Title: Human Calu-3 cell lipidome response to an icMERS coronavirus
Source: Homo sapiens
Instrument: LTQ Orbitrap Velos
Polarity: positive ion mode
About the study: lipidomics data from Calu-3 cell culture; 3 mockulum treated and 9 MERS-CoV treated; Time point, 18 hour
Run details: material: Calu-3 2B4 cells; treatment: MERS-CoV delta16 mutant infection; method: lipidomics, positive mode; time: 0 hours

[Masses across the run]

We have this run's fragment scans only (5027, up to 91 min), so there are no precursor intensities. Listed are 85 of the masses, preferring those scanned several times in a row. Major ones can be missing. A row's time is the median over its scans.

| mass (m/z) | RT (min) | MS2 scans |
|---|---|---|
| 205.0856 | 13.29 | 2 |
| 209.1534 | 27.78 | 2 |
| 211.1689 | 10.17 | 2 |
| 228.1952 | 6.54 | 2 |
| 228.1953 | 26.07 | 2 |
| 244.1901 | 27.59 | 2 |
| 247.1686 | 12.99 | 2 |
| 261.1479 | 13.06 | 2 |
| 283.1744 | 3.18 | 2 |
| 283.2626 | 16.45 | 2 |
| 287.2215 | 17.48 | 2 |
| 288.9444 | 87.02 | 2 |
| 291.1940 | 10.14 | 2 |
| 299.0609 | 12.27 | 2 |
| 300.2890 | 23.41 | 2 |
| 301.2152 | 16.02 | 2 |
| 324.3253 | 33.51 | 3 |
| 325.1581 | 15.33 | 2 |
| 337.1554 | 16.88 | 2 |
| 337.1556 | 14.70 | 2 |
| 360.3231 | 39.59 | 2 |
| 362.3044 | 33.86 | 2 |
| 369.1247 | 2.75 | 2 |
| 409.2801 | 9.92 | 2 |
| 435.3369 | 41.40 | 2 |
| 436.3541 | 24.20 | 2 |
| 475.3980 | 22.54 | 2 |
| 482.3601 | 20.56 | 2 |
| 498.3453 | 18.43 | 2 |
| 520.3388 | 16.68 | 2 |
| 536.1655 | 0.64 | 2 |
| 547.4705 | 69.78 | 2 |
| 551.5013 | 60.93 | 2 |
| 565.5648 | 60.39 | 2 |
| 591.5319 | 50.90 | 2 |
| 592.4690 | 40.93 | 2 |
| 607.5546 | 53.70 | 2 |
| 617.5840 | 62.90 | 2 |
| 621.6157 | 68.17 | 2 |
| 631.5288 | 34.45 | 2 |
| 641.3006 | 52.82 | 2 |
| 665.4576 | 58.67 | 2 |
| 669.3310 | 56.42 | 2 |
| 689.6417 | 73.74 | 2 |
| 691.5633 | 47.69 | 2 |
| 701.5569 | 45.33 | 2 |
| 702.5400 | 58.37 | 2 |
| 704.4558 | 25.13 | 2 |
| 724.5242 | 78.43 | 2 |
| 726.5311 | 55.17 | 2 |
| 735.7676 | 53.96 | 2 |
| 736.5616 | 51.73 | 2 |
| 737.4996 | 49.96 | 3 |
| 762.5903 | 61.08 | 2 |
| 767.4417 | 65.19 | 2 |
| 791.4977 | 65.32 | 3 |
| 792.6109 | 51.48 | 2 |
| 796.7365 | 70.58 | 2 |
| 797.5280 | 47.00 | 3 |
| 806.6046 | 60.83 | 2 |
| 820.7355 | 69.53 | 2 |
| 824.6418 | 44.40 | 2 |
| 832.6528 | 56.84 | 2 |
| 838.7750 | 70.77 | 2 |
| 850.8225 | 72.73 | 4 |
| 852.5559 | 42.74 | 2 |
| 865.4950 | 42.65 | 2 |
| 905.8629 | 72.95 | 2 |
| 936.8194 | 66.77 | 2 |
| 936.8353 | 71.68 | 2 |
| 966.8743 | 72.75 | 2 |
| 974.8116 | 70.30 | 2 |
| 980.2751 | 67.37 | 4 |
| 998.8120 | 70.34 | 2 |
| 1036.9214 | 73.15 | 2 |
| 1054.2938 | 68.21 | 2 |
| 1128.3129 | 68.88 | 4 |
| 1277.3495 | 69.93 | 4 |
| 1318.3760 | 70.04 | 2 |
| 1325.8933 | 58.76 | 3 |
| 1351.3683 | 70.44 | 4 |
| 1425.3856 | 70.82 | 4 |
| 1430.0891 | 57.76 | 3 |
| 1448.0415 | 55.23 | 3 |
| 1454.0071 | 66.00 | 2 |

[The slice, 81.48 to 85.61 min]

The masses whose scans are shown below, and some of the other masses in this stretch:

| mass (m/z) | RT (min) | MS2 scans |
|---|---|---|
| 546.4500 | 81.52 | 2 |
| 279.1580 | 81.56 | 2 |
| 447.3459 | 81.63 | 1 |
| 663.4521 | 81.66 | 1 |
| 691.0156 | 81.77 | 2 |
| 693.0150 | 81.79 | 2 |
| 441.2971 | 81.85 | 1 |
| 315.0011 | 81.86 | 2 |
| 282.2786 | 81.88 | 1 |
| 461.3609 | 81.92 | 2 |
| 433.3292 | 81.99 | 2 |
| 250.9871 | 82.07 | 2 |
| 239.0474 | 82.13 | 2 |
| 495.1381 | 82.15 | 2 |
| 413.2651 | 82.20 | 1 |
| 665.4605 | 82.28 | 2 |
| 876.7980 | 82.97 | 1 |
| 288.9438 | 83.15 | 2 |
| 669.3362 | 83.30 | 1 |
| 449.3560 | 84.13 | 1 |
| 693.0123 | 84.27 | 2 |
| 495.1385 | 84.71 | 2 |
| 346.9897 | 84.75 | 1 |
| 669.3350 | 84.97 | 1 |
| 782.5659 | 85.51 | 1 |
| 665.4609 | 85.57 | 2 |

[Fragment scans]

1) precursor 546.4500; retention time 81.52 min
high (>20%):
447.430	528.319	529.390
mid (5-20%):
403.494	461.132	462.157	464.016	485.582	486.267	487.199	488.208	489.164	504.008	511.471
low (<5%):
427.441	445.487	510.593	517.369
Tentative composition C34H60NO4+. A better scan would help confirm this.

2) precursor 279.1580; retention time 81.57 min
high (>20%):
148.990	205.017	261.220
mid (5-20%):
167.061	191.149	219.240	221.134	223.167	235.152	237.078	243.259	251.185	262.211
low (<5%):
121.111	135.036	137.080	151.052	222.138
Tentative composition C16H23O4+. A better scan would help confirm this. Much of the strong signal is not assigned to this ion.

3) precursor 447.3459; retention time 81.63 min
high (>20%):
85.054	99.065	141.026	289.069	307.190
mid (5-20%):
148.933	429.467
Tentative composition C28H47O4+. A better scan would help confirm this. Much of the strong signal is not assigned to this ion.

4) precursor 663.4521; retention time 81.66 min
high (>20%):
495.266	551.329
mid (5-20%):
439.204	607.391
[M+H]+ of C42H63O4P; best candidate, uncertain: Tris(2,4-di-tert-butylphenyl)phosphate, CC(C)(C)c1ccc(OP(=O)(Oc2ccc(C(C)(C)C)cc2C(C)(C)C)Oc2ccc(C(C)(C)C)cc2C(C)(C)C)c(C(C)(C)C)c1. Confidence 0.54. Likely class: Organic phosphoric acids and derivatives.
Candidates for C42H63O4P [M+H]+, with the chance of each:
Tris(2,4-di-tert-butylphenyl)phosphate, CC(C)(C)c1ccc(OP(=O)(Oc2ccc(C(C)(C)C)cc2C(C)(C)C)Oc2ccc(C(C)(C)C)cc2C(C)(C)C)c(C(C)(C)C)c1 0.54
tris(3,5-ditert-butylphenyl) phosphate, CC(C)(C)c1cc(OP(=O)(Oc2cc(C(C)(C)C)cc(C(C)(C)C)c2)Oc2cc(C(C)(C)C)cc(C(C)(C)C)c2)cc(C(C)(C)C)c1 0.04
something else 0.42
Peak assignments:
607.391 = C38H56O4P+ (loss of C4H8)
551.329 = C34H48O4P+
495.266 = C30H40O4P+
439.204 = C26H32O4P+

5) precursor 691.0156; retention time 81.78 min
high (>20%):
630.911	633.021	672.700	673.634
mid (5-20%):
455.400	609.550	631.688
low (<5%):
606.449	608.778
Reads as inorganic or metal-containing ion. Confidence 0.65.

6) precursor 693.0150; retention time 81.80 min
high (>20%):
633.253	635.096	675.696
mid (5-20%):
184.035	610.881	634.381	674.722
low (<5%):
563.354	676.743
Reads as inorganic or metal-containing ion. A better scan would help confirm this. Confidence 0.78.

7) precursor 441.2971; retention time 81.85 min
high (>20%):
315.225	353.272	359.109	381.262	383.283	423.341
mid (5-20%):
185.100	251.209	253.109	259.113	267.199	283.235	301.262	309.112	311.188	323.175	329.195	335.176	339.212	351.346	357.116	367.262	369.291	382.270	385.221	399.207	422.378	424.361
Tentative composition C26H42NaO4+. Another ion of the same compound would help confirm this. Much of the strong signal is not assigned to this ion.

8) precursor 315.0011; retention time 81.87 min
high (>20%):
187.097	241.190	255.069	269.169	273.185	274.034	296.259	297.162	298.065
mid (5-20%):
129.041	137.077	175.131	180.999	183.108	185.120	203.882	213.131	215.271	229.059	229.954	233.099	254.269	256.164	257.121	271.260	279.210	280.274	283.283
Reads as inorganic or metal-containing ion. A better scan would help confirm this. Confidence 0.78.

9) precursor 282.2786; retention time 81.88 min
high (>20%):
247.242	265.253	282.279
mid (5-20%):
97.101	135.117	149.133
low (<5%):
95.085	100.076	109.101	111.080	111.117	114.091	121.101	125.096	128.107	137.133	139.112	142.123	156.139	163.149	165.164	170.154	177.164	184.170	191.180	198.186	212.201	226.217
Tentatively the lipid FA 18:1 amide (C18H35NO, [M+H]+). Confidence 0.61.
Peak assignments:
282.279 = C18H36NO+ (precursor)
265.253 = C18H33O+ (loss of NH3)
247.242 = C18H31+ (loss of H2O + NH3)
226.217 = C14H28NO+ (loss of C4H8)
212.201 = C13H26NO+ (loss of C5H10)
198.186 = C12H24NO+ (loss of C6H12)
184.170 = C11H22NO+ (loss of C7H14)
170.154 = C10H20NO+
165.164 = C12H21+
156.139 = C9H18NO+
149.133 = C11H17+
142.123 = C8H16NO+
139.112 = C9H15O+
137.133 = C10H17+
135.117 = C10H15+
128.107 = C7H14NO+
125.096 = C8H13O+
121.101 = C9H13+
114.091 = C6H12NO+
111.117 = C8H15+
111.080 = C7H11O+
109.101 = C8H13+
100.076 = C5H10NO+
97.101 = C7H13+
95.085 = C7H11+

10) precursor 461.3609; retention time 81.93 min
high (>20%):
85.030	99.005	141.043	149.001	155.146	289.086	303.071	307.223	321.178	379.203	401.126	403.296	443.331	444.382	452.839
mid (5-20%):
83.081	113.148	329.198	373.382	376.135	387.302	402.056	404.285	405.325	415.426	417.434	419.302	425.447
Tentative composition C29H49O4+. Much of the strong signal is not assigned to this ion.

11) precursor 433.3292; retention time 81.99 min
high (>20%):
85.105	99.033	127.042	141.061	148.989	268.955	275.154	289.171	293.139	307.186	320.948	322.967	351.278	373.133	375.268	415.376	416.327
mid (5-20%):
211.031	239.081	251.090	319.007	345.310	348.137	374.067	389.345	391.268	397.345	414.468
Tentative composition C27H45O4+. A better scan would help confirm this. Much of the strong signal is not assigned to this ion.

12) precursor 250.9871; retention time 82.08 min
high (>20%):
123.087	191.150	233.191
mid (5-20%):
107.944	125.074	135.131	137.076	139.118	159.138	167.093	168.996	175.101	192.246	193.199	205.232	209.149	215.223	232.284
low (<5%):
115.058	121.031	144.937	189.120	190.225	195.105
Reads as inorganic or metal-containing ion. A better scan would help confirm this. Confidence 0.78.

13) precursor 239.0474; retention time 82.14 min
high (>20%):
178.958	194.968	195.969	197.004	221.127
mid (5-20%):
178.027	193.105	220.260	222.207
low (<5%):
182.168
Reads as inorganic or metal-containing ion. A better scan would help confirm this. Confidence 0.78.

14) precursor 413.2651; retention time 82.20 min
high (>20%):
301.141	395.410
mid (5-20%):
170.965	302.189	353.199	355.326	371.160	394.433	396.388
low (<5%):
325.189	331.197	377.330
C24H38NaO4+; most likely C24H38O4 as [M+Na]+. No structure assigned. Confidence 0.74. Likely class: Benzene and substituted derivatives.
Candidates for C24H38O4 [M+Na]+, with the chance of each:
Diisooctyl phthalate, CC(C)CCCCCOC(=O)c1ccccc1C(=O)OCCCCCC(C)C 0.09
Dioctyl Phthalate, CCCCCCCCOC(=O)c1ccccc1C(=O)OCCCCCCCC 0.07
something else 0.84
Peak assignments:
301.141 = C16H22NaO4+

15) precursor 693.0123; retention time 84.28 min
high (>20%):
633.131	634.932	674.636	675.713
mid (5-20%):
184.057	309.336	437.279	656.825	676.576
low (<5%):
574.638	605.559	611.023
Reads as inorganic or metal-containing ion. A better scan would help confirm this. Confidence 0.78.

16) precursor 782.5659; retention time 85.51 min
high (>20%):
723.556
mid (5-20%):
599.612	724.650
Probably PC 34:1, C42H82NO8P, as [M+Na]+. A better scan would help confirm this. Confidence 0.89.
Peak assignments:
599.612 = C40H80NaO+

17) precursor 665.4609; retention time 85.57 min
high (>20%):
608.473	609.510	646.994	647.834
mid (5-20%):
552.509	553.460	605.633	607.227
Tentative composition C42H64O4P+. What was isolated is the M+2 isotope of that ion.

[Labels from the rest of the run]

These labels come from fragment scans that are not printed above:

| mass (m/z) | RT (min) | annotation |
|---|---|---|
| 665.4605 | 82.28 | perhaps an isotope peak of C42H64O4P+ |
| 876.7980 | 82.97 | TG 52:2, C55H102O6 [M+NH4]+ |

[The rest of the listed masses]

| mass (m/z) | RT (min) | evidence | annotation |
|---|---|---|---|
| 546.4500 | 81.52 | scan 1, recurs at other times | tentatively C34H60NO4+ (perhaps background, or a peak's tail) |
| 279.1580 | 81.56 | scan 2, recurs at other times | tentatively C16H23O4+ (the spectrum may be mixed) (perhaps background, or a peak's tail) |
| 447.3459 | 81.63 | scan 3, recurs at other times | tentatively C28H47O4+ (the spectrum may be mixed) (perhaps background, or a peak's tail) |
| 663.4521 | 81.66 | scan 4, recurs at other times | tentatively Tris(2,4-di-tert-butylphenyl)phosphate, C42H63O4P [M+H]+, usually a lab contaminant (perhaps background, or a peak's tail) |
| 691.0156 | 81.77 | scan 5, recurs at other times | probably an inorganic or metal-containing ion (perhaps background, or a peak's tail) |
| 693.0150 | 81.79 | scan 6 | probably an inorganic or metal-containing ion |
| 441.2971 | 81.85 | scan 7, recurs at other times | tentatively C26H42NaO4+ (the spectrum may be mixed) (perhaps background, or a peak's tail) |
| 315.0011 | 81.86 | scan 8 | probably an inorganic or metal-containing ion |
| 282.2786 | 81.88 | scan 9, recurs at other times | tentatively FA 18:1 amide, C18H35NO [M+H]+, usually a lab contaminant (perhaps background, or a peak's tail) |
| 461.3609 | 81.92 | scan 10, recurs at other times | tentatively C29H49O4+ (the spectrum may be mixed) (perhaps background, or a peak's tail) |
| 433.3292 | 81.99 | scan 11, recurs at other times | tentatively C27H45O4+ (the spectrum may be mixed) (perhaps background, or a peak's tail) |
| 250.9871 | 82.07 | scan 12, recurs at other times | probably an inorganic or metal-containing ion (perhaps background, or a peak's tail) |
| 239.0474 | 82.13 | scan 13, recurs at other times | probably an inorganic or metal-containing ion (perhaps background, or a peak's tail) |
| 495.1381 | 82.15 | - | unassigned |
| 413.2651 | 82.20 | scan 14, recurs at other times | probably C24H38O4 [M+Na]+ (perhaps background, or a peak's tail) |
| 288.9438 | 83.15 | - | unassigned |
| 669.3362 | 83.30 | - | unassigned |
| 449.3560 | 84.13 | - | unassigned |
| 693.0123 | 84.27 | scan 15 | probably an inorganic or metal-containing ion |
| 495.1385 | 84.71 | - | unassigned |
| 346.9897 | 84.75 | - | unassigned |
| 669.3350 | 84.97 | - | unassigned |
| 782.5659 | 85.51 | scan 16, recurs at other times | likely PC 34:1, C42H82NO8P [M+Na]+ (perhaps background, or a peak's tail) |
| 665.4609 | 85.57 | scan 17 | perhaps an isotope peak of C42H64O4P+ |